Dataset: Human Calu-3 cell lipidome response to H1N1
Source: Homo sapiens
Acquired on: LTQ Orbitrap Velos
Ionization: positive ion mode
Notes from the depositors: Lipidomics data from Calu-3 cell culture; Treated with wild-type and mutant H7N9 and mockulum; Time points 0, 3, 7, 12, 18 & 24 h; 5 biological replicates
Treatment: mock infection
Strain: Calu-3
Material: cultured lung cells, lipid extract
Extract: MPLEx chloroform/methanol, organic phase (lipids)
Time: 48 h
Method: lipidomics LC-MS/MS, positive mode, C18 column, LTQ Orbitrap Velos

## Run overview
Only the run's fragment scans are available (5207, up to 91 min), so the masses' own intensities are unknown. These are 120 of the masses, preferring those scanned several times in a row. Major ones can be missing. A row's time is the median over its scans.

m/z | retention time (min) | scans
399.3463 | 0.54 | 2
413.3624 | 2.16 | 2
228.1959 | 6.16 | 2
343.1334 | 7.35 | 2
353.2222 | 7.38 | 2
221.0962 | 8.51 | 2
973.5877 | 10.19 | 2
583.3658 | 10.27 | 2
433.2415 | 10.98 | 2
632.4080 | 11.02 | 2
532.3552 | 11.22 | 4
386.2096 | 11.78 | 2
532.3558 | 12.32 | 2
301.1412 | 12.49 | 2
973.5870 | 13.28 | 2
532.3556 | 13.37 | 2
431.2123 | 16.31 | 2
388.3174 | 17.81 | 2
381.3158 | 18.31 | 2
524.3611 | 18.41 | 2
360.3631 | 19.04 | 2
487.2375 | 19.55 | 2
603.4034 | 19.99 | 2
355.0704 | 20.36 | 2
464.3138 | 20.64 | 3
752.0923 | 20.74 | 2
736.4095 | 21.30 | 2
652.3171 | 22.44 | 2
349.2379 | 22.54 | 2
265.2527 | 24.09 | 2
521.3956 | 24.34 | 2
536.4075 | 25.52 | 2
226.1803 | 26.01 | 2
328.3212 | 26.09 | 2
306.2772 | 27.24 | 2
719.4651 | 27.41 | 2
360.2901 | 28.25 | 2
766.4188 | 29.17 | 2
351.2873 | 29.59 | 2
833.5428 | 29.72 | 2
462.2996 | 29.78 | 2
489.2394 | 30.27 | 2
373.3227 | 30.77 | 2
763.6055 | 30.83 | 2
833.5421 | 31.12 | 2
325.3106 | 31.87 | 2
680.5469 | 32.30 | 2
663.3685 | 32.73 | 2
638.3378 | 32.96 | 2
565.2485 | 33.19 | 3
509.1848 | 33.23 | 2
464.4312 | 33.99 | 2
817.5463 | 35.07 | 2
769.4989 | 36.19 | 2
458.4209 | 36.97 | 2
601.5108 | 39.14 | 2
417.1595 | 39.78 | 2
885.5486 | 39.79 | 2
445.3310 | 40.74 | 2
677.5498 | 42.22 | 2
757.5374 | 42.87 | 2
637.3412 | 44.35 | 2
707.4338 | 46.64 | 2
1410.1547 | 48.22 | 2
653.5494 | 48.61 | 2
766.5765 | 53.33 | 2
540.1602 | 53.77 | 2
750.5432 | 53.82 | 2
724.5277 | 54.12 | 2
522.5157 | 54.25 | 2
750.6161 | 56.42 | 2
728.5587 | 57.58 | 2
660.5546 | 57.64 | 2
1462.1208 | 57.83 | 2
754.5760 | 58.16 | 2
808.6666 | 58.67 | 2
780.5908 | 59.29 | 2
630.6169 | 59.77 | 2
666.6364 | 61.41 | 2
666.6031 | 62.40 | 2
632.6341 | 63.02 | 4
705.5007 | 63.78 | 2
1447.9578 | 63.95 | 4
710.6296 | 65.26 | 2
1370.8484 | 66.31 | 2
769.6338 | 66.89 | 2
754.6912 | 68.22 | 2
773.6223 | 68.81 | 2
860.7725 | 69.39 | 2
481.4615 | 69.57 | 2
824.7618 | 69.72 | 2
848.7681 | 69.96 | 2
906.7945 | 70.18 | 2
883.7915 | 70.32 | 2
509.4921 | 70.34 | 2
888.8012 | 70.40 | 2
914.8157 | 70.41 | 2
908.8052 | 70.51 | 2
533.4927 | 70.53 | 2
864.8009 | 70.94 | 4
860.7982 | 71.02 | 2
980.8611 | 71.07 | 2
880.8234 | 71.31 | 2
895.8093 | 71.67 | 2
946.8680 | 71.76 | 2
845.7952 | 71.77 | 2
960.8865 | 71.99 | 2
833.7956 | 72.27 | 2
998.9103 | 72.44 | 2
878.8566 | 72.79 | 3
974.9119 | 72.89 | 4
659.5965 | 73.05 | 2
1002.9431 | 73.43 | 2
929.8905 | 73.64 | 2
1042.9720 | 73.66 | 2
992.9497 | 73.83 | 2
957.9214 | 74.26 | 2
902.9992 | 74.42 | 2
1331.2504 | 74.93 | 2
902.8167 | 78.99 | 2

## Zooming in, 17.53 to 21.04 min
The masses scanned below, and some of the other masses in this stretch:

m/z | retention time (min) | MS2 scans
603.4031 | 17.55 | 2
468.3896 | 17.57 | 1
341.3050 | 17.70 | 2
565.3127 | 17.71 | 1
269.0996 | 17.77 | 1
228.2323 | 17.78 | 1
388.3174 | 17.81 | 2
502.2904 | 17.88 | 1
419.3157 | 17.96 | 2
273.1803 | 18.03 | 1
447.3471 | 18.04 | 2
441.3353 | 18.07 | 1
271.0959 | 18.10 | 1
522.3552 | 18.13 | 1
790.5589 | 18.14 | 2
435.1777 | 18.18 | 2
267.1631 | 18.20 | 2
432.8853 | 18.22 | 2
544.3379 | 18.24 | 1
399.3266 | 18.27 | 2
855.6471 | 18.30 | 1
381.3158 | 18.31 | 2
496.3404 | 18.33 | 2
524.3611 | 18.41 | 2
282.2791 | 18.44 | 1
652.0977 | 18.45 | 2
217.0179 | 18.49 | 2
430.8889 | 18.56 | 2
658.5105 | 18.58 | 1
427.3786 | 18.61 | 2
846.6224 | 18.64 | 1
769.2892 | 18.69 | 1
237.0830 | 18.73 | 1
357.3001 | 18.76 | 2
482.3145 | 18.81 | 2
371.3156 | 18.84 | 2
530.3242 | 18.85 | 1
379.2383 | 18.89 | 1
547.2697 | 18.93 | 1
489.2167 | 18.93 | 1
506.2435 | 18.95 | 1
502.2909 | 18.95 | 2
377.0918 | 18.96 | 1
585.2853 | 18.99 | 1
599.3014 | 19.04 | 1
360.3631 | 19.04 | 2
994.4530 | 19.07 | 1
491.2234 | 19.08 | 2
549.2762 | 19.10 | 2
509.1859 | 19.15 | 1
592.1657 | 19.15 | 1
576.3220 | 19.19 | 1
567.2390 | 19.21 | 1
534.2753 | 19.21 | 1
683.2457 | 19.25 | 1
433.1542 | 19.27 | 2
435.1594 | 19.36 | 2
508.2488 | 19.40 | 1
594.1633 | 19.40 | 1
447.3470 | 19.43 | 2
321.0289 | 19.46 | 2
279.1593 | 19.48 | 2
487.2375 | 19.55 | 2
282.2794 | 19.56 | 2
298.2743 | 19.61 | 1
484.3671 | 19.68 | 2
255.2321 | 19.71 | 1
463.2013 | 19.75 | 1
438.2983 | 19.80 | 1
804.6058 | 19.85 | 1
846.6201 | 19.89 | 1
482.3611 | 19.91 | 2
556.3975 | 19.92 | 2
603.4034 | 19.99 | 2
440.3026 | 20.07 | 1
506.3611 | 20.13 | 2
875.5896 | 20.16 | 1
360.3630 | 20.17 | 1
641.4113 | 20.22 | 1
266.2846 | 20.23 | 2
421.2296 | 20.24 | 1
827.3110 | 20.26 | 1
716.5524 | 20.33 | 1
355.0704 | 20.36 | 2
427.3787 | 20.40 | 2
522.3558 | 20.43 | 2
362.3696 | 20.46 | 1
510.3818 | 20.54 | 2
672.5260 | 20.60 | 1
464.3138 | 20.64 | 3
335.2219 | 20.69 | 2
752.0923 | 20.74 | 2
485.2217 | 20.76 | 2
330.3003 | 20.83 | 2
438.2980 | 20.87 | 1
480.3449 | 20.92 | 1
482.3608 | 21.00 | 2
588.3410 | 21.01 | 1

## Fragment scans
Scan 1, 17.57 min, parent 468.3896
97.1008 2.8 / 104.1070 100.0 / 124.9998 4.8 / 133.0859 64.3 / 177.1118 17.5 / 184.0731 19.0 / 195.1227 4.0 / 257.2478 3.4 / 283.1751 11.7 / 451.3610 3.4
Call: Composition C24H54NO7+; not identified further. Class: Organooxygen compounds.
Fragment ions:
  283.1751 = C12H27O7+ (C12H27N lost)
  195.1227 = C8H19O5+

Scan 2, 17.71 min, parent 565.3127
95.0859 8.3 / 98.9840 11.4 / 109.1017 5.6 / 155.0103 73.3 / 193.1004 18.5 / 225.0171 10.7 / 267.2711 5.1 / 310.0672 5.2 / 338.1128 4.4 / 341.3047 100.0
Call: Tentatively the lipid LPI 18:0 (C27H53O12P, [M+H-2H2O]+).
Fragment ions:
  341.3047 = C21H41O3+
  193.1004 = C15H13+
  155.0103 = C3H8O5P+
  109.1017 = C8H13+
  98.9840 = H4O4P+
  95.0859 = C7H11+

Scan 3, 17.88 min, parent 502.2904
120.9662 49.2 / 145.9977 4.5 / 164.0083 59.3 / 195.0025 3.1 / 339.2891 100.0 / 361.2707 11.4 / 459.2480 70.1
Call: Level 3: C23H46NO7P | [M+Na]+ | LPE 18:1 or isomer. Compound class: lysophosphatidylethanolamine.
Fragment ions:
  459.2480 = C21H41NaO7P+ (C2H5N lost)
  361.2707 = C21H38NaO3+ (C2H8NO4P lost)
  339.2891 = C21H39O3+ (C2H7NNaO4P lost)
  195.0025 = C3H9NaO6P+
  164.0083 = C2H8NNaO4P+
  145.9977 = C2H6NNaO3P+

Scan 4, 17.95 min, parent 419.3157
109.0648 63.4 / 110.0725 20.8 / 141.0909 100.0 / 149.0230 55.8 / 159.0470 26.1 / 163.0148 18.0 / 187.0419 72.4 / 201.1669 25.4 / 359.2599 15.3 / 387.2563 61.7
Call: C26H43O4+; most likely C26H42O4 as [M+H]+. No structure assigned. Class: Benzene and substituted derivatives. This scan alone may not settle the call.
Fragment ions:
  149.0230 = C8H5O3+
  141.0909 = C8H13O2+
  109.0648 = C7H9O+
Chance of each structure for C26H42O4 [M+H]+:
  Diisononyl phthalate, CC(C)CCCCCCOC(=O)c1ccccc1C(=O)OCCCCCCC(C)C (11%)
  Octyl decyl phthalate, CCCCCCCCCCOC(=O)c1ccccc1C(=O)OCCCCCCCC (3%)
  something else (86%)

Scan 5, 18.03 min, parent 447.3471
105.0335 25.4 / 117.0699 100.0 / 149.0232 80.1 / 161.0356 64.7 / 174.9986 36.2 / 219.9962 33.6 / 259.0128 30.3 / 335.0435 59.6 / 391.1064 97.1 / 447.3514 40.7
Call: Composition C28H47O4+; not identified further.

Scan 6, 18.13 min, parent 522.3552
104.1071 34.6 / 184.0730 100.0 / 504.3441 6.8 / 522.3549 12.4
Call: Lipid: LPC 18:1 (C26H52NO7P, [M+H]+).
Fragment ions:
  522.3549 = C26H53NO7P+ precursor
  504.3441 = C26H51NO6P+ (H2O lost)
  184.0730 = C5H15NO4P+
  104.1071 = C5H14NO+

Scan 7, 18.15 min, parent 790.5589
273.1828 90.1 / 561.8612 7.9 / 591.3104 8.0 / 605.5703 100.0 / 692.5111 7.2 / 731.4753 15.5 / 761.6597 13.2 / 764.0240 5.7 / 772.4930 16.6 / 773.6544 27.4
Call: Best ion formula, uncertain: C42H81NO10P+. This scan alone may not settle the call.

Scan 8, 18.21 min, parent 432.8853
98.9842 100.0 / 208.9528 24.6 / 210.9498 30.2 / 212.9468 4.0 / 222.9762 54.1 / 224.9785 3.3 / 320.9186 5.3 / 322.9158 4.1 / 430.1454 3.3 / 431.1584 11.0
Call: Likely inorganic or metal-containing ion.

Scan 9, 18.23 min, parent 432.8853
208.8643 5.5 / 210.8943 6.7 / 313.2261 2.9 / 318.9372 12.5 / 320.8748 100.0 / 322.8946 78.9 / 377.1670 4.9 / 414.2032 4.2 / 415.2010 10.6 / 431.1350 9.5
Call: Likely inorganic or metal-containing ion. This scan alone may not settle the call.

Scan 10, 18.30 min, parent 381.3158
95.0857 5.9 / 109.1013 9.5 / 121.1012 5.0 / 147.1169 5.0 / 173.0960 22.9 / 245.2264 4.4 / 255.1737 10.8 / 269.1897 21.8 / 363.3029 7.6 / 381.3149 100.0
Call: Best ion formula, uncertain: C27H41O+. Class: Steroids and steroid derivatives.
Fragment ions:
  381.3149 = C27H41O+ precursor
  363.3029 = C27H39+ (H2O lost)
  269.1897 = C19H25O+ (C8H16 lost)
  255.1737 = C18H23O+ (C9H18 lost)
  245.2264 = C18H29+ (C9H12O lost)
  173.0960 = C12H13O+
  147.1169 = C11H15+
  121.1012 = C9H13+
  109.1013 = C8H13+
  95.0857 = C7H11+

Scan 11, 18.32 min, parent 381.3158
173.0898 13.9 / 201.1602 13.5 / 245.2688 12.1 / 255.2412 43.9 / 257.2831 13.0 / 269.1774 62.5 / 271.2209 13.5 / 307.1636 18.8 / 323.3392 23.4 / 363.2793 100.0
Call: Best ion formula, uncertain: C27H41O+. This scan alone may not settle the call. Some main peaks are unassigned, so the spectrum may be mixed.

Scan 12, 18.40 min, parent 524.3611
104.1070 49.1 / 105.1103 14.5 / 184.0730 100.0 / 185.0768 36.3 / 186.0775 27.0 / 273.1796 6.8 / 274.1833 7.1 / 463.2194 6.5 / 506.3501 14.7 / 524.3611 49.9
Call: Losses from the precursor: H2O to 506.3501. Fragments with one fitting formula: 104.1070 C5H14NO+. Possible markers: 104.1070 (choline).

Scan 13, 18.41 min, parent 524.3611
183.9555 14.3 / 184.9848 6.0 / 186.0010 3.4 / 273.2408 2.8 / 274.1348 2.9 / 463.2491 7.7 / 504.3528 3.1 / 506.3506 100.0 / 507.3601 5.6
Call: Losses from the precursor: H2O to 506.3506. Ranked ion formulas (unconfirmed): C26H54NO7S+ 0.61. If right, neutral C26H53NO7S, [M+H]+.

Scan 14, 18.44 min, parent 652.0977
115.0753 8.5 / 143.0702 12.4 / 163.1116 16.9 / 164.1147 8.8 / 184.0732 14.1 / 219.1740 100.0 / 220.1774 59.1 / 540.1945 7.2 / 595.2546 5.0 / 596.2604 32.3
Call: Fragments with one fitting formula: 163.1116 C11H15O+, 143.0702 C7H11O3+, 115.0753 C6H11O2+.

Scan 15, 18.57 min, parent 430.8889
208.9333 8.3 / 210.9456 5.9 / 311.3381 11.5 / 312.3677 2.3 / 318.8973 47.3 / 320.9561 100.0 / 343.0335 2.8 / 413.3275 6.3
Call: Likely inorganic or metal-containing ion.

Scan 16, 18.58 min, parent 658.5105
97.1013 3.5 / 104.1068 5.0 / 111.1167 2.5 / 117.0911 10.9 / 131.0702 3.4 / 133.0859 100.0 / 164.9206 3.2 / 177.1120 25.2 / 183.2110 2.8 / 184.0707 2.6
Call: C33H72NO11+; most likely C33H68O11 as [M+NH4]+. No structure assigned. Class: Organooxygen compounds.
Fragment ions:
  177.1120 = C8H17O4+
  133.0859 = C6H13O3+
  117.0911 = C6H13O2+
Chance of each structure for C33H68O11 [M+NH4]+:
  CC(C)CCCCCCCCCCOCCOCCOCCOCCOCCOCCOCCOCCOCCOCCO (24%)
  C13-Alcohol-10-ethoxylate, CCCCCCCCCCCCCOCCOCCOCCOCCOCCOCCOCCOCCOCCOCCO (20%)
  something else (56%)

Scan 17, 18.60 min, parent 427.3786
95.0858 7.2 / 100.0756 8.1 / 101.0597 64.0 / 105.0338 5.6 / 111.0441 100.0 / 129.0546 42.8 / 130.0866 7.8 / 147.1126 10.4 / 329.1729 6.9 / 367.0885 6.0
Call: C26H51O4+; most likely C26H50O4 as [M+H]+. No structure assigned. Class: Fatty Acyls.
Fragment ions:
  129.0546 = C6H9O3+
  111.0441 = C6H7O2+
  105.0338 = C7H5O+
  101.0597 = C5H9O2+
  95.0858 = C7H11+
Chance of each structure for C26H50O4 [M+H]+:
  bis(8-methylnonyl) hexanedioate, CC(C)CCCCCCCOC(=O)CCCCC(=O)OCCCCCCCC(C)C (21%)
  didecyl hexanedioate, CCCCCCCCCCOC(=O)CCCCC(=O)OCCCCCCCCCC (8%)
  bis(5-methyl-2-propan-2-ylhexyl) hexanedioate, CC(C)CCC(COC(=O)CCCCC(=O)OCC(CCC(C)C)C(C)C)C(C)C (3%)
  something else (68%)

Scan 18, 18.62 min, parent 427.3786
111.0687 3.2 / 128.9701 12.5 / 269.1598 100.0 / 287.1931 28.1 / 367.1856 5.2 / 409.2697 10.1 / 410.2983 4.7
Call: Composition C26H51O4+; not identified further. This scan alone may not settle the call. Some main peaks are unassigned, so the spectrum may be mixed.

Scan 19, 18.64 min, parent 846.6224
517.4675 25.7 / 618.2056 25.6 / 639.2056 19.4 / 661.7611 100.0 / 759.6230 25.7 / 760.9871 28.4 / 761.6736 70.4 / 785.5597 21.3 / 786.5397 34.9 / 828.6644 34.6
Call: Best ion formula, uncertain: C46H89NO10P+. This scan alone may not settle the call. Some main peaks are unassigned, so the spectrum may be mixed.

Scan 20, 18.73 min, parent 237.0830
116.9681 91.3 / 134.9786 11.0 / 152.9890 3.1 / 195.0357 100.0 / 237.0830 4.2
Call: Likely inorganic or metal-containing ion.

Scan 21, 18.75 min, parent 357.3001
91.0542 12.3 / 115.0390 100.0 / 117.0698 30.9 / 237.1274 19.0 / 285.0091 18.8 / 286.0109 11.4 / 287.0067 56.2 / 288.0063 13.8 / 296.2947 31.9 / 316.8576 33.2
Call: C21H41O4+; most likely C21H40O4 as [M+H]+. No structure assigned.

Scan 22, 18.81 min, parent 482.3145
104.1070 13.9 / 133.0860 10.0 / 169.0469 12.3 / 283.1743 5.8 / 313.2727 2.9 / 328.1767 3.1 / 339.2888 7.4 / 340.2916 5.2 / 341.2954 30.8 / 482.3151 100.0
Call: Losses from the precursor: C2H8NO4P to 341.2954. Fragments with one fitting formula: 133.0860 C6H13O3+, 104.1070 C5H14NO+. Possible markers: 133.0860 (polyethylene glycol unit), 104.1070 (choline).

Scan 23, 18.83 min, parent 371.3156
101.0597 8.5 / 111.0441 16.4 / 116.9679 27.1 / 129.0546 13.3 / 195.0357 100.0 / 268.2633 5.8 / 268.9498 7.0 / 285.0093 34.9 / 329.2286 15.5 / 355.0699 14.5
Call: Best ion formula, uncertain: C22H43O4+.

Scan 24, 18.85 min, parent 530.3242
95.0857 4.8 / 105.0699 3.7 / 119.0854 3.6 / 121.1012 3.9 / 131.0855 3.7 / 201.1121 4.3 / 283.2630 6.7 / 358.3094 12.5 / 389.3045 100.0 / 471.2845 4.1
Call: [M+H]+ of LPE 22:4, C27H48NO7P (rule-based lipid annotation).
Fragment ions:
  389.3045 = C25H41O3+ (C2H8NO4P lost)
  358.3094 = C24H40NO+ (C3H9O6P lost)
  283.2630 = C18H35O2+
  201.1121 = C10H17O4+
  95.0857 = C7H11+

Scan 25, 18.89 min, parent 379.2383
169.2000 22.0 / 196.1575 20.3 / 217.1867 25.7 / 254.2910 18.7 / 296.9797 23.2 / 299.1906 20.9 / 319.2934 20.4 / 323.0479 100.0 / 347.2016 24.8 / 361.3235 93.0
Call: Composition C24H31N2O2+; not identified further. This scan alone may not settle the call.

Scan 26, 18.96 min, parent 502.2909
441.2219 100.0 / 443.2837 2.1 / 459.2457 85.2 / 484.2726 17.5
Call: Composition C23H46NNaO7P+; not identified further. This scan alone may not settle the call.

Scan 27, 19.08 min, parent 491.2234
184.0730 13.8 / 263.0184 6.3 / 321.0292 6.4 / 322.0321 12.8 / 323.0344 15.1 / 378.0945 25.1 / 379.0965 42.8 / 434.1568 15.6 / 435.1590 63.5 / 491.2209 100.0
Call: Losses from the precursor: C4H8 to 435.1590. Ranked ion formulas (unconfirmed): C21H35N2O11+ 0.18.

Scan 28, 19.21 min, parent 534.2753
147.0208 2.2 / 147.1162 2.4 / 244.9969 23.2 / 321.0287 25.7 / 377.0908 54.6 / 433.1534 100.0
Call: Ranked ion formulas (unconfirmed): C25H46NO7P2+ 0.29.

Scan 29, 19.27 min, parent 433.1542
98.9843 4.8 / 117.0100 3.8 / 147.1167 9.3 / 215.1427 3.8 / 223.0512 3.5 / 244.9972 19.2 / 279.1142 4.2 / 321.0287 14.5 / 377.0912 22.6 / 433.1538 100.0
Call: Losses from the precursor: C4H8 to 377.0912. Fragments with one fitting formula: 147.1167 C11H15+. Ranked ion formulas (unconfirmed): C19H31O7P2+ 0.28.

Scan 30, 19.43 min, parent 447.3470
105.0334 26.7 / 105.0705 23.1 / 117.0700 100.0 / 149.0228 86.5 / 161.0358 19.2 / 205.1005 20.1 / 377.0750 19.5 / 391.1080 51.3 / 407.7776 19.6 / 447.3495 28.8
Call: Tentatively Didecyl phthalate, CCCCCCCCCCOC(=O)c1ccccc1C(=O)OCCCCCCCCCC or a related isomer (C28H46O4, [M+H]+).

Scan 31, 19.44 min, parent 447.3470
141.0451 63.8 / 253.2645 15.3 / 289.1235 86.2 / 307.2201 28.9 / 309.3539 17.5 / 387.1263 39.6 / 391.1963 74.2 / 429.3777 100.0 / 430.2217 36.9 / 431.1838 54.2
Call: Best ion formula, uncertain: C28H47O4+. Some main peaks are unassigned, so the spectrum may be mixed.

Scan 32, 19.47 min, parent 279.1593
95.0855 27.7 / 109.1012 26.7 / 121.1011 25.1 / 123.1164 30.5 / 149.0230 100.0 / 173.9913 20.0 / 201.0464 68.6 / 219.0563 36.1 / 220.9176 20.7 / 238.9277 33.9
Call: C16H23O4+; most likely C16H22O4 as [M+H]+. No structure assigned. Class: Benzene and substituted derivatives.
Fragment ions:
  149.0230 = C8H5O3+ (C8H18O lost)
  123.1164 = C9H15+ (C7H8O4 lost)
  121.1011 = C9H13+ (C7H10O4 lost)
  109.1012 = C8H13+ (C8H10O4 lost)
  95.0855 = C7H11+ (C9H12O4 lost)

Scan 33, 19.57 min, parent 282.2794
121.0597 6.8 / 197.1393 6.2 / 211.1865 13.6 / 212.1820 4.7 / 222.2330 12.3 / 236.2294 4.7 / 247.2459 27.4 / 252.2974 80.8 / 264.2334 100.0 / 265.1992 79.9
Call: Best ion formula, uncertain: C18H36NO+.

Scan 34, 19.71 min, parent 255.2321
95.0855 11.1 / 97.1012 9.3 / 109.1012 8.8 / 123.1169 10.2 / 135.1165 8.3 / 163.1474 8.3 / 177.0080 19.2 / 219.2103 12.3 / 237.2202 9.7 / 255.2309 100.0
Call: Best ion formula, uncertain: C16H31O2+.
Fragment ions:
  255.2309 = C16H31O2+ precursor
  237.2202 = C16H29O+ (H2O lost)
  219.2103 = C16H27+ (2 H2O lost)
  135.1165 = C10H15+
  123.1169 = C9H15+ (C7H16O2 lost)
  109.1012 = C8H13+ (C8H18O2 lost)
  97.1012 = C7H13+ (C9H18O2 lost)
  95.0855 = C7H11+ (C9H20O2 lost)

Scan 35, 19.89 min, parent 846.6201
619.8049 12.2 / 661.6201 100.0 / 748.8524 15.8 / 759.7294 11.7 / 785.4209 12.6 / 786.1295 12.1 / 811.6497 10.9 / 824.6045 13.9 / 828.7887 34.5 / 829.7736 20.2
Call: Best ion formula, uncertain: C46H89NO10P+.

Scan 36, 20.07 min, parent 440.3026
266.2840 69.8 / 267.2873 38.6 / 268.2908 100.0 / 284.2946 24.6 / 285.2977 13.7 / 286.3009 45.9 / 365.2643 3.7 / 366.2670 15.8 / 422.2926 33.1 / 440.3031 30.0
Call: Best ion formula, uncertain: C21H45NO6P+. What was isolated is the M+2 isotope of that ion.

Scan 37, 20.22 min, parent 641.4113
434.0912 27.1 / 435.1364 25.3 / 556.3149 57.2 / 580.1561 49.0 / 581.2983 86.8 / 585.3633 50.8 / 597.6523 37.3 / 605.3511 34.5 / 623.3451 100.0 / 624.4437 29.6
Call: Best ion formula, uncertain: C31H61O13+. This ion alone may not settle the call.

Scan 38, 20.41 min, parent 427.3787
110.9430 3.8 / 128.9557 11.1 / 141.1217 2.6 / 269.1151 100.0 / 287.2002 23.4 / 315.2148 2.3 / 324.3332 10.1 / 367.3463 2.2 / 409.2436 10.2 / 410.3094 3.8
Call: Composition C26H51O4+; not identified further. This scan alone may not settle the call. Some main peaks are unassigned, so the spectrum may be mixed.

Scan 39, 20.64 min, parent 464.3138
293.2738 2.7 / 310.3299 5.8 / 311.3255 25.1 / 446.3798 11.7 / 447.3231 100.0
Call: Composition C23H47NO6P+; not identified further. This scan alone may not settle the call. Some main peaks are unassigned, so the spectrum may be mixed.

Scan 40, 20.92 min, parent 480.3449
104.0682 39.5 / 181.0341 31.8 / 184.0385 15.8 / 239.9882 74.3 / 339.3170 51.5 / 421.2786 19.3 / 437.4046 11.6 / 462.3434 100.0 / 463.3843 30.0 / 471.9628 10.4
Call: Best ion formula, uncertain: C24H51NO6P+.

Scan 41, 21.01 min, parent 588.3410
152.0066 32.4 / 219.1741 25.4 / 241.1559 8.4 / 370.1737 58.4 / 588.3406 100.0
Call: Likely CC(C)(C)c1cc(Cn2c(=O)[nH]c(=O)n(Cc3cc(C(C)(C)C)c(O)c(C(C)(C)C)c3)c2=O)cc(C(C)(C)C)c1O (C33H47N3O5, [M+Na]+). Class: Benzene and substituted derivatives.
Fragment ions:
  588.3406 = C33H47N3NaO5+ precursor
  370.1737 = C18H25N3NaO4+
  241.1559 = C15H22NaO+
  219.1741 = C15H23O+ from *Cc1cc(C(C)(C)C)c(O)c(C(C)(C)C)c1
  152.0066 = C3H3N3NaO3+
Chance of each structure for C33H47N3O5 [M+Na]+:
  CC(C)(C)c1cc(Cn2c(=O)[nH]c(=O)n(Cc3cc(C(C)(C)C)c(O)c(C(C)(C)C)c3)c2=O)cc(C(C)(C)C)c1O (75%)
  something else (25%)

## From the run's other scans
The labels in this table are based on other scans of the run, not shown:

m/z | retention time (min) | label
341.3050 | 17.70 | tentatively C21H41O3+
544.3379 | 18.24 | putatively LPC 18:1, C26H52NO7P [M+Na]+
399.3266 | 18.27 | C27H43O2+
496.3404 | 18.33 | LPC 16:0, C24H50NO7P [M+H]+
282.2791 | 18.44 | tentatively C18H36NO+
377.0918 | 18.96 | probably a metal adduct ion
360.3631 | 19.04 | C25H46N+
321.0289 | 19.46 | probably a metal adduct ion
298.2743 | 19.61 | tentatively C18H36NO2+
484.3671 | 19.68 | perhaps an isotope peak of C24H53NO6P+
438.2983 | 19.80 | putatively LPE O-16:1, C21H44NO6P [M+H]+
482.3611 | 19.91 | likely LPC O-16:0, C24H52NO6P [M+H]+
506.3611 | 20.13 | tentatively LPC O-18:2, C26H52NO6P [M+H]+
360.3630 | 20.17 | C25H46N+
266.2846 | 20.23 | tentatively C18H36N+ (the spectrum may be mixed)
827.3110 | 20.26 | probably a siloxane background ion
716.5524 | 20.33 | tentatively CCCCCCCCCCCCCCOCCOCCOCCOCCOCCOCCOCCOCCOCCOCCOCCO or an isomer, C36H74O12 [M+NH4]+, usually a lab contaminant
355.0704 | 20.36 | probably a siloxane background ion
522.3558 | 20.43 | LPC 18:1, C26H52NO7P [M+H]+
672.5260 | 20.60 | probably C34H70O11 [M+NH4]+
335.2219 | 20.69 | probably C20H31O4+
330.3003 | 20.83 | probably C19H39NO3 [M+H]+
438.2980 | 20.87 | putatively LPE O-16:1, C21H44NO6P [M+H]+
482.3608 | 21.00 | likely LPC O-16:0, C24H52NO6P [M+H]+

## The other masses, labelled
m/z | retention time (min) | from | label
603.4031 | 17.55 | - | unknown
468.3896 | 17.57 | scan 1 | C24H54NO7+
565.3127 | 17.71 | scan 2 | tentatively LPI 18:0, C27H53O12P [M+H-2H2O]+
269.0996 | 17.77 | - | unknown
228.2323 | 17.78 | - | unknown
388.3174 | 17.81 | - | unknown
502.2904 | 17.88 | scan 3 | tentatively LPE 18:1 or an isomer, C23H46NO7P [M+Na]+
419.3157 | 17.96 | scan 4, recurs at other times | probably C26H42O4 [M+H]+ (perhaps background, or a peak's tail)
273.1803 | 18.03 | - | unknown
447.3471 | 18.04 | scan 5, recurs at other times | probably C28H47O4+ (perhaps background, or a peak's tail)
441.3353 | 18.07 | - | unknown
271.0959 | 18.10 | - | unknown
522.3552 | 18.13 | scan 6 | LPC 18:1, C26H52NO7P [M+H]+
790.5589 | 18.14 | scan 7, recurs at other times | tentatively C42H81NO10P+ (perhaps background, or a peak's tail)
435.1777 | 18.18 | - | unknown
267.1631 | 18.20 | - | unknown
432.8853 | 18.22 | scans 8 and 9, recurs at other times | probably an inorganic or metal-containing ion (perhaps background, or a peak's tail)
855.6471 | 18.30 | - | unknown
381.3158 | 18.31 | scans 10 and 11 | tentatively C27H41O+
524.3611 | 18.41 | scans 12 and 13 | unknown
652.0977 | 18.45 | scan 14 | unknown
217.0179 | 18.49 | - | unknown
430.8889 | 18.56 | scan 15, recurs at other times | probably an inorganic or metal-containing ion (perhaps background, or a peak's tail)
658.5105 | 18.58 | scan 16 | probably C33H68O11 [M+NH4]+
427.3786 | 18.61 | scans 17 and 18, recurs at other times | probably C26H50O4 [M+H]+ (perhaps background, or a peak's tail)
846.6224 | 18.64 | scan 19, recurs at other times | tentatively C46H89NO10P+ (the spectrum may be mixed) (perhaps background, or a peak's tail)
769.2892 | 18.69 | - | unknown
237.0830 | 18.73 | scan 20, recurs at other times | probably an inorganic or metal-containing ion (perhaps background, or a peak's tail)
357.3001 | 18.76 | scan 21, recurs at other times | probably C21H40O4 [M+H]+ (perhaps background, or a peak's tail)
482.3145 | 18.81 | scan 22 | unknown
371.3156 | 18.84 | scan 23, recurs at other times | tentatively C22H43O4+ (perhaps background, or a peak's tail)
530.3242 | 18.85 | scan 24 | LPE 22:4, C27H48NO7P [M+H]+
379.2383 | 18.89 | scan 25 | probably C24H31N2O2+
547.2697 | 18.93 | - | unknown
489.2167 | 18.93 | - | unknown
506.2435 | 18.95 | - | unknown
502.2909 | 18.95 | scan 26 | probably C23H46NNaO7P+
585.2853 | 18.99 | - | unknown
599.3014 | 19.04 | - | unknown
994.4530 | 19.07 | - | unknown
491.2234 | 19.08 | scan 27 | unknown
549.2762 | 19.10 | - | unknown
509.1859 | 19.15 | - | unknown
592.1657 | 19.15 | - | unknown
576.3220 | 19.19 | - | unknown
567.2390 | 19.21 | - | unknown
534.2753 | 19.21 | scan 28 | unknown
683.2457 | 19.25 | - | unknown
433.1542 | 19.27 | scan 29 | unknown
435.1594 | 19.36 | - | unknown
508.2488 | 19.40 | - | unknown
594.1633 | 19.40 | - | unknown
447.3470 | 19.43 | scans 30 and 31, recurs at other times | tentatively Didecyl phthalate or an isomer, C28H46O4 [M+H]+, usually a lab contaminant (perhaps background, or a peak's tail)
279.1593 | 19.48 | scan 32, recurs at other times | probably C16H22O4 [M+H]+ (perhaps background, or a peak's tail)
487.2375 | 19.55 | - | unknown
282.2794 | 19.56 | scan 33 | tentatively C18H36NO+
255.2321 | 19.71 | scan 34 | tentatively C16H31O2+
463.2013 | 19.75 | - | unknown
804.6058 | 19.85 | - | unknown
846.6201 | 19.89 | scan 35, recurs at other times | tentatively C46H89NO10P+ (perhaps background, or a peak's tail)
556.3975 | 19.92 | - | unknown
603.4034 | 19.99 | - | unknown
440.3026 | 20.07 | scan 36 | perhaps an isotope peak of C21H45NO6P+
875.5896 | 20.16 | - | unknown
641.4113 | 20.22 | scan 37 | tentatively C31H61O13+
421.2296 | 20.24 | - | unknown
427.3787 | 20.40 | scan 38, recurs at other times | probably C26H51O4+ (the spectrum may be mixed) (perhaps background, or a peak's tail)
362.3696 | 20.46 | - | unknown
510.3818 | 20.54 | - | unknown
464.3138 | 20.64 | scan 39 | probably C23H47NO6P+ (the spectrum may be mixed)
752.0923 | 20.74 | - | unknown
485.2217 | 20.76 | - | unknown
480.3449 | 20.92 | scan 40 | tentatively C24H51NO6P+
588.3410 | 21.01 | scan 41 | likely CC(C)(C)c1cc(Cn2c(=O)[nH]c(=O)n(Cc3cc(C(C)(C)C)c(O)c(C(C)(C)C)c3)c2=O)cc(C(C)(C)C)c1O, C33H47N3O5 [M+Na]+, usually a lab contaminant